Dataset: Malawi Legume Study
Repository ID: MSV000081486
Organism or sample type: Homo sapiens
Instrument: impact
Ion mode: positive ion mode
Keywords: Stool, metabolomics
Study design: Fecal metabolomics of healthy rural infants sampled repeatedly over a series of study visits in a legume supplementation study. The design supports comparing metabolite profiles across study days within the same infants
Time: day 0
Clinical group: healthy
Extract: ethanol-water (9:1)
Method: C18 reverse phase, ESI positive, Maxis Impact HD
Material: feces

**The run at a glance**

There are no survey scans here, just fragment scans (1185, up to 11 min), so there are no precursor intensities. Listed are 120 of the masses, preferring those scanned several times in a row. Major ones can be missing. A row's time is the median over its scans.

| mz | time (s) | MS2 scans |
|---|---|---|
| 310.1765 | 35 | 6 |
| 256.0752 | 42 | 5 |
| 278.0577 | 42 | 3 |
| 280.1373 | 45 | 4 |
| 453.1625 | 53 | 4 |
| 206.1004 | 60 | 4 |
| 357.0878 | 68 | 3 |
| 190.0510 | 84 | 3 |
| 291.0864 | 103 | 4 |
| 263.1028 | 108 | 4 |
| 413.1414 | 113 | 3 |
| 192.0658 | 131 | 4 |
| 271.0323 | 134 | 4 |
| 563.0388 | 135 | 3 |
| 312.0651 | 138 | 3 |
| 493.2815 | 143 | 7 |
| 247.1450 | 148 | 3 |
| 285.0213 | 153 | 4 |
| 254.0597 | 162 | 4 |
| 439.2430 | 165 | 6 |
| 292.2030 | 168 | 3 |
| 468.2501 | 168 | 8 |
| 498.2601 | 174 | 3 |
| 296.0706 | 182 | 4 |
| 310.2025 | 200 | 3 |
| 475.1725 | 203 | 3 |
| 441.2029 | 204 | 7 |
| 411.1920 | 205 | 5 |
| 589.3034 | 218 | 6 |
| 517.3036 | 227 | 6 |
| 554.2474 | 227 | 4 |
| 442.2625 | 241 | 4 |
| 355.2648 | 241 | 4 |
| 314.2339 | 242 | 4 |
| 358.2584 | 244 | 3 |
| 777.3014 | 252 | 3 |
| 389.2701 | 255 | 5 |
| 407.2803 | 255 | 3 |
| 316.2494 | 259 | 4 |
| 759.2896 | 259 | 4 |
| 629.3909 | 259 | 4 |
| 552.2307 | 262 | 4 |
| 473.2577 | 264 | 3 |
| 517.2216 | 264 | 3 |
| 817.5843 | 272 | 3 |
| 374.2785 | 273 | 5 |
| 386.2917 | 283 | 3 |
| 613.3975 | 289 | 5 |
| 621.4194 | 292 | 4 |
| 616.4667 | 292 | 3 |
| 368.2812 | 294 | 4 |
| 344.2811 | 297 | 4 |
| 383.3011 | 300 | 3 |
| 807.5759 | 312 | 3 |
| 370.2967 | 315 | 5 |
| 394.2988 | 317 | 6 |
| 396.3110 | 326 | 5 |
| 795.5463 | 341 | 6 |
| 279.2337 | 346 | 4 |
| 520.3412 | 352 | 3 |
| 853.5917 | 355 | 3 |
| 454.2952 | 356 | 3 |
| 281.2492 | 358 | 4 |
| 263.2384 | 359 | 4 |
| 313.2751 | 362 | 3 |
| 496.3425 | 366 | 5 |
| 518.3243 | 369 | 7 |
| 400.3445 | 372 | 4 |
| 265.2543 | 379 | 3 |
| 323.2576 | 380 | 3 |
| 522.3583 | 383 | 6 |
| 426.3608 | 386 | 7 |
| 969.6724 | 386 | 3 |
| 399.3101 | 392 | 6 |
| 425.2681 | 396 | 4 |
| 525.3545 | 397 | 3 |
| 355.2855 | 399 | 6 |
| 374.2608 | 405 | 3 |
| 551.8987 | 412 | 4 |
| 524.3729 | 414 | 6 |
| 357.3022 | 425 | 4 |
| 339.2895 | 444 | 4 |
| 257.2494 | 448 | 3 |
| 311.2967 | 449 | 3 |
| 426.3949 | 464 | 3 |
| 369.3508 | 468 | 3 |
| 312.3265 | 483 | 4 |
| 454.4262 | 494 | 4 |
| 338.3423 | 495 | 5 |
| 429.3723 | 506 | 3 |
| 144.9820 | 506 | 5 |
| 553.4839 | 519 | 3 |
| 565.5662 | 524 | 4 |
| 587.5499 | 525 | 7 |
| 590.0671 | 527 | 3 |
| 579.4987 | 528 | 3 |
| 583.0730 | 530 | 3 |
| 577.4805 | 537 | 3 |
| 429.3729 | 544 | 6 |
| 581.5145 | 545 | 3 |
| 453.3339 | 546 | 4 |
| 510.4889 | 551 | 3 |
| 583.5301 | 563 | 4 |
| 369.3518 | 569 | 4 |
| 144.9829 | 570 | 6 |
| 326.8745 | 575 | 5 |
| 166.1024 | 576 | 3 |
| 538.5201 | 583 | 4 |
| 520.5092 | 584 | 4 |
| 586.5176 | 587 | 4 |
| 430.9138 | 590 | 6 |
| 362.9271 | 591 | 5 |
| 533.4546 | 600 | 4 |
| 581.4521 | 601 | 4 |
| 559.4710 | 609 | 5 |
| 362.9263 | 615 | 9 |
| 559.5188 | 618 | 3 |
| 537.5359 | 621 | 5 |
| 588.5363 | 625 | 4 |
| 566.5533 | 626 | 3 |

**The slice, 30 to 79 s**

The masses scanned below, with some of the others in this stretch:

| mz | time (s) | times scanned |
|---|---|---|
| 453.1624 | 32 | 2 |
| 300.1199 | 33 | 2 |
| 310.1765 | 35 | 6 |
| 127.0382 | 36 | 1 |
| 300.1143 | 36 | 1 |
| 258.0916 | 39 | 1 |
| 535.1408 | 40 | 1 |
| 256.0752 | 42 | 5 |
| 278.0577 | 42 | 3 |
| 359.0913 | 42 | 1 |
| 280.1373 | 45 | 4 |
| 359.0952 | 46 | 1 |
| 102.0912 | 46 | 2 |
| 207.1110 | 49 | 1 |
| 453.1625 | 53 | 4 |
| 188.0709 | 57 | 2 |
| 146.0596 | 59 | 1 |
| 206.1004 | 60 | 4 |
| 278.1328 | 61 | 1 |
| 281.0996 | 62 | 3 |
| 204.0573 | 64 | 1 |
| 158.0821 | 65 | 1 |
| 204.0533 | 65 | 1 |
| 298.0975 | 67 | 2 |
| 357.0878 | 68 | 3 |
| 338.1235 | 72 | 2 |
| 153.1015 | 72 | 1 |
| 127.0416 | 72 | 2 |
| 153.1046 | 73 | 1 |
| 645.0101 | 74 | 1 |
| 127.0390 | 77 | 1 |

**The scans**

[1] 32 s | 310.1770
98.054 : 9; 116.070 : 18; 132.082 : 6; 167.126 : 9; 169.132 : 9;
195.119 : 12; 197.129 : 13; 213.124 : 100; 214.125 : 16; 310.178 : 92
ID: Ion formula probably C15H24N3O4+. Estimated probability 0.53.
Possible structures for C15H23N3O4 [M+H]+ (probability):
Pro-Pro-Pro, O=C(O)C1CCCN1C(=O)C1CCCN1C(=O)C1CCCN1: 39%
something else: 61%
Peak formulas, by exact mass:
116.070 C5H10NO2+ loss of C10H14N2O2
197.129 C10H17N2O2+ loss of C5H7NO2
213.124 C10H17N2O3+ loss of C5H7NO
310.178 precursor

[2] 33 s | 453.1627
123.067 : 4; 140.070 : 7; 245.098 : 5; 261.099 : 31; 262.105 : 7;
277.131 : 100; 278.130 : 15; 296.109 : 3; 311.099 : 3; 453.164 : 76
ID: C19H25N4O9+; most likely C19H24N4O9 as [M+H]+. No structure assigned. Estimated probability 0.87. Likely class: Organooxygen compounds.
Peak formulas, by exact mass:
140.070 C7H10NO2+
277.131 C13H17N4O3+ loss of C6H8O6
278.130 C17H16N3O+
453.164 precursor

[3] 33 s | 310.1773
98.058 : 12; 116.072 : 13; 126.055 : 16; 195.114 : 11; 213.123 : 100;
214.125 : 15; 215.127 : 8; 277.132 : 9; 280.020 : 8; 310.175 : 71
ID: Ion formula probably C15H24N3O4+. Estimated probability 0.53.
Possible structures for C15H23N3O4 [M+H]+ (probability):
Pro-Pro-Pro, O=C(O)C1CCCN1C(=O)C1CCCN1C(=O)C1CCCN1: 22%
CC(O)C1C(=O)N2CCCC2C(=O)N2CCCC2C(=O)N1C (in silico): 5%
something else: 73%
Peak formulas, by exact mass:
126.055 C6H8NO2+ loss of C9H16N2O2
195.114 C10H15N2O2+ loss of C5H9NO2
213.123 C10H17N2O3+ loss of C5H7NO
310.175 precursor

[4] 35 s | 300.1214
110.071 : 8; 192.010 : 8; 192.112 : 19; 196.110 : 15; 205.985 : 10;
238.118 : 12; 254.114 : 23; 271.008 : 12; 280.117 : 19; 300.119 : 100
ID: Ion formula probably C12H18N3O6+. This scan alone may not settle the call. Estimated probability 0.62.
Possible structures for C12H17N3O6 [M+H]+ (probability):
O=C(O)CCCC(NC(Cc1cnc[nH]1)C(=O)O)C(=O)O: 10%
something else: 90%
Peak formulas, by exact mass:
110.071 C5H8N3+ loss of C7H10O6
192.112 C10H14N3O+ loss of C2H4O5
238.118 C11H16N3O3+ loss of CH2O3
254.114 C11H16N3O4+ loss of CH2O2
300.119 precursor

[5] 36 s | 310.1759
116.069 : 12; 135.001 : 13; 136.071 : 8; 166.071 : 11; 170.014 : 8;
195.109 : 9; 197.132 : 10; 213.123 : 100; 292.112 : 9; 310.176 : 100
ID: C15H24N3O4+; most likely C15H23N3O4 as [M+H]+. No structure assigned. This scan alone may not settle the call. Estimated probability 0.75.
Possible structures for C15H23N3O4 [M+H]+ (probability):
Pro-Pro-Pro, O=C(O)C1CCCN1C(=O)C1CCCN1C(=O)C1CCCN1: 16%
something else: 84%
Peak formulas, by exact mass:
136.071 C3H10N3O3+ loss of C12H14O
213.123 C10H17N2O3+ loss of C5H7NO
310.176 precursor

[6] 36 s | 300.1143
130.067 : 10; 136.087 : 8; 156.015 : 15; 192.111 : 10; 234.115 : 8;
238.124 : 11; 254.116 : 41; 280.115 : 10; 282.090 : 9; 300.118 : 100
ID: No annotation.

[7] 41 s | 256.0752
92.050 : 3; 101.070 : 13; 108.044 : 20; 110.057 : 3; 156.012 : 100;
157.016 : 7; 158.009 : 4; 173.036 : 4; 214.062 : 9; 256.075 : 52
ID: C10H14N3O3S+; most likely C10H13N3O3S as [M+H]+. No structure assigned. Estimated probability 0.83. Likely class: Benzene and substituted derivatives.
Possible structures for C10H13N3O3S [M+H]+ (probability):
4-amino-N-(5-oxopyrrolidin-3-yl)benzenesulfonamide, Nc1ccc(S(=O)(=O)NC2CNC(=O)C2)cc1: 10%
N'-(4-aminophenyl)sulfonyl-3-oxobutanimidamide, CC(=O)CC(N)=NS(=O)(=O)c1ccc(N)cc1: 8%
4-amino-N-(5-methyl-2H-1,3-oxazol-3-yl)benzenesulfonamide, CC1=CN(NS(=O)(=O)c2ccc(N)cc2)CO1: 4%
something else: 78%
Peak formulas, by exact mass:
101.070 C4H9N2O+ loss of C6H5NO2S
108.044 C6H6NO+ loss of C4H8N2O2S
156.012 C6H6NO2S+ loss of C4H8N2O
256.075 precursor

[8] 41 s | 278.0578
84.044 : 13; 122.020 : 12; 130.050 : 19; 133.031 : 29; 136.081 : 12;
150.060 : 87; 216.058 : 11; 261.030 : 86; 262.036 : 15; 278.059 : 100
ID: Appears at about the same time as scan 7, and together they fit one molecule, C10H13N3O3S, as [M+H]+ there and [M+Na]+ here. So this ion is probably C10H13N3NaO3S+.
Peak formulas, by exact mass:
84.044 C4H6NO+ loss of C6H7N2NaO2S
130.050 C5H8NO3+ loss of C5H5N2NaS
216.058 C9H11N3NaS+ loss of CH2O3
261.030 C10H10N2NaO3S+ loss of NH3
278.059 precursor

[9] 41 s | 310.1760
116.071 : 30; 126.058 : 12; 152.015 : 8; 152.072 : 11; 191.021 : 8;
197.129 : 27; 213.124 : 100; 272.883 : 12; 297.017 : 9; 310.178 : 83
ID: C15H24N3O4+; most likely C15H23N3O4 as [M+H]+. No structure assigned. This scan alone may not settle the call. Estimated probability 0.72.
Possible structures for C15H23N3O4 [M+H]+ (probability):
Pro-Pro-Pro, O=C(O)C1CCCN1C(=O)C1CCCN1C(=O)C1CCCN1: 16%
something else: 84%
Peak formulas, by exact mass:
116.071 C5H10NO2+ loss of C10H14N2O2
152.072 C8H10NO2+ loss of C7H14N2O2
197.129 C10H17N2O2+ loss of C5H7NO2
213.124 C10H17N2O3+ loss of C5H7NO
310.178 precursor

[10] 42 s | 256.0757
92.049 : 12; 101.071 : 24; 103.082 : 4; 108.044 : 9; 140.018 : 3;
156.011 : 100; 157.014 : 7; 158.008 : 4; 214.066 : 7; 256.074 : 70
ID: C10H14N3O3S+; most likely C10H13N3O3S as [M+H]+. No structure assigned. Estimated probability 0.84. Likely class: Benzene and substituted derivatives.
Possible structures for C10H13N3O3S [M+H]+ (probability):
4-amino-N-(5-oxopyrrolidin-3-yl)benzenesulfonamide, Nc1ccc(S(=O)(=O)NC2CNC(=O)C2)cc1: 10%
N'-(4-aminophenyl)sulfonyl-3-oxobutanimidamide, CC(=O)CC(N)=NS(=O)(=O)c1ccc(N)cc1: 8%
4-amino-N-(5-methyl-2H-1,3-oxazol-3-yl)benzenesulfonamide, CC1=CN(NS(=O)(=O)c2ccc(N)cc2)CO1: 4%
something else: 78%
Peak formulas, by exact mass:
92.049 C6H6N+ loss of C4H8N2O3S
101.071 C4H9N2O+ loss of C6H5NO2S
108.044 C6H6NO+ loss of C4H8N2O2S
156.011 C6H6NO2S+ loss of C4H8N2O
214.066 C8H12N3O2S+ loss of C2H2O
256.074 precursor

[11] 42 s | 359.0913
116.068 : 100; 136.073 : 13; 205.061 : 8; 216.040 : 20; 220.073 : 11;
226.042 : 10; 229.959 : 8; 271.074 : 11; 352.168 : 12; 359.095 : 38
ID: Ion formula probably C14H19N2O7S+. This scan alone may not settle the call.

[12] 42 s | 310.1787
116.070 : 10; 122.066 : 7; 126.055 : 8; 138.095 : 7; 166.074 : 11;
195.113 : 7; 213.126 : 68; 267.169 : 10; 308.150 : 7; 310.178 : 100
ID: Ion formula probably C15H24N3O4+. This scan alone may not settle the call. Estimated probability 0.65.
Possible structures for C15H23N3O4 [M+H]+ (probability):
Pro-Pro-Pro, O=C(O)C1CCCN1C(=O)C1CCCN1C(=O)C1CCCN1: 14%
something else: 86%
Peak formulas, by exact mass:
116.070 C5H10NO2+ loss of C10H14N2O2
126.055 C6H8NO2+ loss of C9H16N2O2
195.113 C10H15N2O2+ loss of C5H9NO2
267.169 C14H23N2O3+ loss of HNCO
310.178 precursor

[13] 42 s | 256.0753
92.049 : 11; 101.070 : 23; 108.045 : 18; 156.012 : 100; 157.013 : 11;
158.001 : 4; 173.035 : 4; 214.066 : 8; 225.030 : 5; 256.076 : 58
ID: C10H14N3O3S+; most likely C10H13N3O3S as [M+H]+. No structure assigned. Estimated probability 0.83. Likely class: Benzene and substituted derivatives.
Possible structures for C10H13N3O3S [M+H]+ (probability):
4-amino-N-(5-oxopyrrolidin-3-yl)benzenesulfonamide, Nc1ccc(S(=O)(=O)NC2CNC(=O)C2)cc1: 10%
N'-(4-aminophenyl)sulfonyl-3-oxobutanimidamide, CC(=O)CC(N)=NS(=O)(=O)c1ccc(N)cc1: 8%
4-amino-N-(5-methyl-2H-1,3-oxazol-3-yl)benzenesulfonamide, CC1=CN(NS(=O)(=O)c2ccc(N)cc2)CO1: 4%
something else: 78%
Peak formulas, by exact mass:
92.049 C6H6N+ loss of C4H8N2O3S
101.070 C4H9N2O+ loss of C6H5NO2S
108.045 C6H6NO+ loss of C4H8N2O2S
156.012 C6H6NO2S+ loss of C4H8N2O
214.066 C8H12N3O2S+ loss of C2H2O
256.076 precursor

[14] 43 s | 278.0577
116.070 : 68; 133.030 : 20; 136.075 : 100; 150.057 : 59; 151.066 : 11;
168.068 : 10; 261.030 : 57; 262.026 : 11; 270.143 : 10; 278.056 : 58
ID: Elutes with scan 7, and the two masses fit one molecule, C10H13N3O3S, as [M+H]+ there and [M+Na]+ here. That would make the ion C10H13N3NaO3S+.
Peak formulas, by exact mass:
116.070 C5H10NO2+ loss of C5H3N2NaOS
136.075 C8H10NO+ loss of C2H3N2NaO2S
261.030 C10H10N2NaO3S+ loss of NH3
262.026 C9H9N3NaO3S+ loss of CH4
278.056 precursor

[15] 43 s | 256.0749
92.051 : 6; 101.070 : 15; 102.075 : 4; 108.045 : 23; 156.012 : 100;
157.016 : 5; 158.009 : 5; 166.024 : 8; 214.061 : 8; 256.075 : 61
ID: C10H14N3O3S+; most likely C10H13N3O3S as [M+H]+. No structure assigned. Estimated probability 0.81. Likely class: Benzene and substituted derivatives.
Possible structures for C10H13N3O3S [M+H]+ (probability):
4-amino-N-(5-oxopyrrolidin-3-yl)benzenesulfonamide, Nc1ccc(S(=O)(=O)NC2CNC(=O)C2)cc1: 10%
N'-(4-aminophenyl)sulfonyl-3-oxobutanimidamide, CC(=O)CC(N)=NS(=O)(=O)c1ccc(N)cc1: 8%
4-amino-N-(5-methyl-2H-1,3-oxazol-3-yl)benzenesulfonamide, CC1=CN(NS(=O)(=O)c2ccc(N)cc2)CO1: 4%
something else: 78%
Peak formulas, by exact mass:
92.051 C6H6N+ loss of C4H8N2O3S
101.070 C4H9N2O+ loss of C6H5NO2S
108.045 C6H6NO+ loss of C4H8N2O2S
156.012 C6H6NO2S+ loss of C4H8N2O
166.024 C6H4N3O3+ loss of C4H10S
256.075 precursor

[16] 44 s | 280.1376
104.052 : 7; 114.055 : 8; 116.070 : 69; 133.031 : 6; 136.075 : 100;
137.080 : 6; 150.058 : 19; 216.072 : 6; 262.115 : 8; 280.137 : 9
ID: Candidate ion formulas, none certain: C15H22NO2S+, score 0.68; C11H22NO7+, score 0.30. Top candidate: [M+H]+ of C15H21NO2S. If C15H22NO2S+: assigned ions: 150.058 C5H12NO2S+, 136.075 C8H10NO+, 133.031 C5H9O2S+, 116.070 C5H10NO2+, 114.055 C5H8NO2+, 104.052 C4H10NS+.

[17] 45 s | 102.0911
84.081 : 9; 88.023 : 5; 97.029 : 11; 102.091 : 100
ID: Ion formula probably C5H12NO+.

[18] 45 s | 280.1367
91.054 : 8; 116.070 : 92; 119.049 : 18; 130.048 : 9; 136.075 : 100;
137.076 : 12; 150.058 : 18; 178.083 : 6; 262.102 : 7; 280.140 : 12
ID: Candidate ion formulas, none certain: C15H22NO2S+, score 0.63. Top candidate: [M+H]+ of C15H21NO2S. If C15H22NO2S+: assigned product ions: 150.058 C5H12NO2S+, 136.075 C8H10NO+, 119.049 C8H7O+, 116.070 C5H10NO2+, 91.054 C7H7+.

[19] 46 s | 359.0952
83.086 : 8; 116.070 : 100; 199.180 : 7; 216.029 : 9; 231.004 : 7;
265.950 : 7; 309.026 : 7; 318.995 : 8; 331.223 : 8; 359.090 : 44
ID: Low-mass fragments fit 116.070 C5H10NO2+, 83.086 C6H11+.

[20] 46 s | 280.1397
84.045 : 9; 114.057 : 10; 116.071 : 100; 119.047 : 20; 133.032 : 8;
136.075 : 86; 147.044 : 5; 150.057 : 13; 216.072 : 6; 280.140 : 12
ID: Candidate ion formulas, none certain: C11H22NO7+, score 0.49; C12H26NO2S2+, score 0.10. Low-mass fragments fit 116.071 C5H10NO2+, 84.045 C4H6NO+.

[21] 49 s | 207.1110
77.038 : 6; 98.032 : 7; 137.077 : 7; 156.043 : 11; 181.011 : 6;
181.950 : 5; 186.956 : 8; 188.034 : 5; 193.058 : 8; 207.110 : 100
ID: Ion formula probably C9H16N2NaO2+. This ion alone may not settle the call.

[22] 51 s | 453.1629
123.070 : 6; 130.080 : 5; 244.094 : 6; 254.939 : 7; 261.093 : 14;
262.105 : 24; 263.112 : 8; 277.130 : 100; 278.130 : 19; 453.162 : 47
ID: C19H25N4O9+; most likely C19H24N4O9 as [M+H]+. No structure assigned. Estimated probability 0.85. Likely class: Organooxygen compounds. This scan alone may not settle the call.
Peak formulas, by exact mass:
244.094 C9H14N3O5+
262.105 C9H16N3O6+ loss of C10H9NO3
263.112 C11H19O7+ loss of C8H6N4O2
277.130 C13H17N4O3+ loss of C6H8O6
278.130 C17H16N3O+
453.162 precursor

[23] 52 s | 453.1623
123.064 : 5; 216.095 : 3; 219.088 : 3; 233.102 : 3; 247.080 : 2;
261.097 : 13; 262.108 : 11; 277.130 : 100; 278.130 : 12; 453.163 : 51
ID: C19H25N4O9+; most likely C19H24N4O9 as [M+H]+. No structure assigned. Estimated probability 0.89. Likely class: Organooxygen compounds.
Peak formulas, by exact mass:
262.108 C14H16NO4+ loss of C5H9N3O5
277.130 C13H17N4O3+ loss of C6H8O6
278.130 C17H16N3O+
453.163 precursor

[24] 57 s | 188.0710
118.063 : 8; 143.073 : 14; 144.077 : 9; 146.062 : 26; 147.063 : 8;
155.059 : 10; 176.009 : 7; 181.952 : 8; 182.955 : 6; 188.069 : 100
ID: Unassigned.

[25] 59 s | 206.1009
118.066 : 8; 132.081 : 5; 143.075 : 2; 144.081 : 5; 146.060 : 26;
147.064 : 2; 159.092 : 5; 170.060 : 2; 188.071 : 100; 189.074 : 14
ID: Low-mass fragments fit 144.081 C10H10N+, 132.081 C9H10N+, 118.066 C8H8N+.

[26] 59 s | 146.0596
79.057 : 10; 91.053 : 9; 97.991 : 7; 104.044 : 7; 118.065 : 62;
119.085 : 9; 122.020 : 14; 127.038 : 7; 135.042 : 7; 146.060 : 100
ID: The ion is C9H8NO+. This scan alone may not settle the call.

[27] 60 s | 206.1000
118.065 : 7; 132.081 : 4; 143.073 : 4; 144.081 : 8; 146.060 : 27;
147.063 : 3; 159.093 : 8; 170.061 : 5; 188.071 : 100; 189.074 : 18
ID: Low-mass fragments fit 144.081 C10H10N+, 118.065 C8H8N+.

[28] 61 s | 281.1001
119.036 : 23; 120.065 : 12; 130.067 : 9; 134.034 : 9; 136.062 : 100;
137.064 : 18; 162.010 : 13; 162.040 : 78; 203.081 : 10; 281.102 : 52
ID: Likely 3-hydroxy-2-(7H-purin-6-ylcarbamoylamino)butanoic acid, CC(O)C(NC(=O)Nc1ncnc2nc[nH]c12)C(=O)O (C10H12N6O4, [M+H]+). Estimated probability 0.72.
Possible structures for C10H12N6O4 [M+H]+ (probability):
3-hydroxy-2-(7H-purin-6-ylcarbamoylamino)butanoic acid, CC(O)C(NC(=O)Nc1ncnc2nc[nH]c12)C(=O)O: 72%
CC(O)C(NC(=O)Nc1ncnc2[nH]ncc12)C(=O)O: 4%
something else: 24%
Peak formulas, by exact mass:
119.036 C5H3N4+ from *c1ncnc2nc[nH]c12
120.065 C4H10NO3+ from *NC(C(=O)O)C(C)O
162.040 C6H4N5O+ from *C(=O)Nc1ncnc2nc[nH]c12
281.102 precursor

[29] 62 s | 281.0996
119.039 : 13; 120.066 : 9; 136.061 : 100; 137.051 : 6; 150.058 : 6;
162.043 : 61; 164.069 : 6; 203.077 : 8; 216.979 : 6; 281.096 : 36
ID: [M+H]+ of C10H12N6O4; best candidate, uncertain: 3-hydroxy-2-(7H-purin-6-ylcarbamoylamino)butanoic acid, CC(O)C(NC(=O)Nc1ncnc2nc[nH]c12)C(=O)O. Estimated probability 0.58.
Possible structures for C10H12N6O4 [M+H]+ (probability):
3-hydroxy-2-(7H-purin-6-ylcarbamoylamino)butanoic acid, CC(O)C(NC(=O)Nc1ncnc2nc[nH]c12)C(=O)O: 58%
something else: 42%
Peak formulas, by exact mass:
120.066 C4H10NO3+ loss of C6H3N5O
203.077 C6H11N4O4+ loss of C4H2N2

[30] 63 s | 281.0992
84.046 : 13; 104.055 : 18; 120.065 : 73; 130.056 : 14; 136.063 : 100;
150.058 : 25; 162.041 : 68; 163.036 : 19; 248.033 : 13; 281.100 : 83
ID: C10H13N6O4+; most likely C10H12N6O4 as [M+H]+. No structure assigned. Estimated probability 0.80.
Possible structures for C10H12N6O4 [M+H]+ (probability):
3-hydroxy-2-(7H-purin-6-ylcarbamoylamino)butanoic acid, CC(O)C(NC(=O)Nc1ncnc2nc[nH]c12)C(=O)O: 39%
CC(O)C(NC(=O)Nc1ncnc2[nH]ncc12)C(=O)O: 11%
5-(6-aminopurin-9-yl)-3,4-dihydroxyoxolane-2-carboxamide, NC(=O)C1OC(n2cnc3c(N)ncnc32)C(O)C1O: 3%
something else: 47%
Peak formulas, by exact mass:
84.046 C4H6NO+ loss of C6H7N5O3
120.065 C4H10NO3+ loss of C6H3N5O
136.063 C5H6N5+ loss of C5H7NO4
162.041 C6H4N5O+ loss of C4H9NO3

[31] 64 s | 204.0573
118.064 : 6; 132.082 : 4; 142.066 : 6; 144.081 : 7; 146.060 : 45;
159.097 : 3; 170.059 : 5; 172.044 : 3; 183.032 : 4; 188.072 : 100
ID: Low-mass fragments fit 144.081 C10H10N+, 142.066 C10H8N+.

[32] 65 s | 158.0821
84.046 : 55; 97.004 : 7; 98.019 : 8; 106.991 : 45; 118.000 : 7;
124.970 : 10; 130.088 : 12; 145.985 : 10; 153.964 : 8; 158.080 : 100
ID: Mass differences fit CO to 130.088. Low-mass fragments fit 84.046 C4H6NO+.

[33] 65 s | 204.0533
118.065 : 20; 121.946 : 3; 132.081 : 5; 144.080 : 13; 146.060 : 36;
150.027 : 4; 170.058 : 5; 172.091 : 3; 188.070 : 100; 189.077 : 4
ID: Probably not a sample metabolite as such: calcium adduct ion, CaC6H14NO4+. Estimated probability 0.66.

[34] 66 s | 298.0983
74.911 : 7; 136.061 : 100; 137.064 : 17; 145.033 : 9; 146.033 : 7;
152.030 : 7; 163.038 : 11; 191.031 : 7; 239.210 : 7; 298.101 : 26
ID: The ion is C11H16N5O3S+.

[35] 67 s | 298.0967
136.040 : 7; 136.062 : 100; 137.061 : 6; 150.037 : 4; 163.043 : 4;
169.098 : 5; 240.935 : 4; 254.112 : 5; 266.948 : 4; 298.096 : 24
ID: [M+H]+ of C11H15N5O3S; a weak lead is 5'-methylthioadenosine, CSCC1OC(n2cnc3c(N)ncnc32)C(O)C1O or something close to it. Estimated probability 0.56. Likely class: 5'-deoxyribonucleosides.
Possible structures for C11H15N5O3S [M+H]+ (probability):
5'-methylthioadenosine, CSCC1OC(n2cnc3c(N)ncnc32)C(O)C1O: 36%
CSC1C(O)C(CO)OC1n1cnc2c(N)ncnc21: 12%
CSC1C(CO)OC(n2cnc3c(N)ncnc32)C1O: 6%
2-(6-aminopurin-9-yl)-5-(2-sulfanylethyl)oxolane-3,4-diol, Nc1ncnc2c1ncn2C1OC(CCS)C(O)C1O: 3%
something else: 43%
Peak formulas, by exact mass:
136.040 C7H6NO2+ loss of C4H10N4OS
136.062 C5H6N5+ loss of C6H10O3S
169.098 C8H13N2O2+ loss of C3H3N3OS
298.096 precursor

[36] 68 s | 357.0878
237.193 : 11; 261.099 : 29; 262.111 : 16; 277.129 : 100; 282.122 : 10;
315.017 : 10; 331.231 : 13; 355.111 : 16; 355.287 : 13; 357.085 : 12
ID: Ion formula probably C13H17N4O6S+. Estimated probability 0.58.
Possible structures for C13H16N4O6S [M+H]+ (probability):
COc1cc(Cc2cnc(N)nc2N)cc(OS(=O)(=O)O)c1OC (in silico): 11%
something else: 89%
Peak formulas, by exact mass:
261.099 C12H13N4O3+ loss of CH4O3S
277.129 C13H17N4O3+ loss of SO3
357.085 precursor

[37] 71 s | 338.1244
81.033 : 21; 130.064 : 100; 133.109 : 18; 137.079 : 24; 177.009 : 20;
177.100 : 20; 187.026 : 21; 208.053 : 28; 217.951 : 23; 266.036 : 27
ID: Ion formula probably C16H20NO7+. This scan alone may not settle the call.

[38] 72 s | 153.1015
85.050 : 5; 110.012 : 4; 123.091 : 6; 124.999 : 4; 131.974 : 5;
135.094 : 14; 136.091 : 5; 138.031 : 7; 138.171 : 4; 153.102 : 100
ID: Ion formula probably C8H13N2O+. This scan alone may not settle the call.

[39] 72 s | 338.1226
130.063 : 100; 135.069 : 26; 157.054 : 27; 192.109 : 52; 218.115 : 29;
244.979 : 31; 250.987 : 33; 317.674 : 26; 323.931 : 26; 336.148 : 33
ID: Ion formula probably C16H20NO7+. This scan alone may not settle the call.

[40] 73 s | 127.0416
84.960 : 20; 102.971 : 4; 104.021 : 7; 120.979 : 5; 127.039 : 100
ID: Reads as inorganic or metal-containing ion. Estimated probability 0.80.

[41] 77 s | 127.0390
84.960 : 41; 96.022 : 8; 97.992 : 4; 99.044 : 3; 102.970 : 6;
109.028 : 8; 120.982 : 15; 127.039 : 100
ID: Reads as inorganic or metal-containing ion. Estimated probability 0.80.

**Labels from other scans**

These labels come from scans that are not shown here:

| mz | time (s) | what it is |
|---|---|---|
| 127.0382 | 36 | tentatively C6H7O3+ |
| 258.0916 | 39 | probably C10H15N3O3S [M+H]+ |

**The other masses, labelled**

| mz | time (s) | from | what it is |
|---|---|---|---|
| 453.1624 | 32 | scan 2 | probably C19H24N4O9 [M+H]+ |
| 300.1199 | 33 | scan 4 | tentatively C12H18N3O6+ |
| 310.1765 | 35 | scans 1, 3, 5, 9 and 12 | probably C15H23N3O4 [M+H]+ |
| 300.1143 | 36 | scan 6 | unassigned |
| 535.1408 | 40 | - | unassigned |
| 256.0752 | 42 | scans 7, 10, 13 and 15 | probably C10H13N3O3S [M+H]+ |
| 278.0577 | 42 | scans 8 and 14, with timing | probably [M+Na]+ of the molecule that gives 256.0752 (C10H13N3O3S) |
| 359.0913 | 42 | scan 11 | tentatively C14H19N2O7S+ |
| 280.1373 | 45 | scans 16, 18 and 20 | unassigned |
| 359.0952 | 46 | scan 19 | unassigned |
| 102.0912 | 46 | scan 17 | tentatively C5H12NO+ |
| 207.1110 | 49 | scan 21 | tentatively C9H16N2NaO2+ |
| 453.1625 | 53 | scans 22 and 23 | probably C19H24N4O9 [M+H]+ |
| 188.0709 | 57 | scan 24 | unassigned |
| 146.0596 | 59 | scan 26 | probably C9H8NO+ |
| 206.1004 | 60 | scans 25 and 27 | unassigned |
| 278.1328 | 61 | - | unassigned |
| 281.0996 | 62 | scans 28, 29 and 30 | likely 3-hydroxy-2-(7H-purin-6-ylcarbamoylamino)butanoic acid, C10H12N6O4 [M+H]+ |
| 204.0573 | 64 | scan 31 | unassigned |
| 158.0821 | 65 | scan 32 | unassigned |
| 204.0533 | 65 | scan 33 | probably a calcium adduct ion |
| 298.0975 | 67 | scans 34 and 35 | tentatively 5'-methylthioadenosine or an isomer, C11H15N5O3S [M+H]+ |
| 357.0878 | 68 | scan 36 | tentatively C13H17N4O6S+ |
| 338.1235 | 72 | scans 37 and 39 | tentatively C16H20NO7+ |
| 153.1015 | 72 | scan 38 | tentatively C8H13N2O+ |
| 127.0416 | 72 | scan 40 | probably an inorganic or metal-containing ion |
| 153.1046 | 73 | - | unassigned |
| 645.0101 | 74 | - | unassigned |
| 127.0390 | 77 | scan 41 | probably an inorganic or metal-containing ion |

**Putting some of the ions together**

- At 42 s, 2 masses probably come from one molecule, C10H13N3O3S: 256.0752 [M+H]+ and 278.0577 [M+Na]+.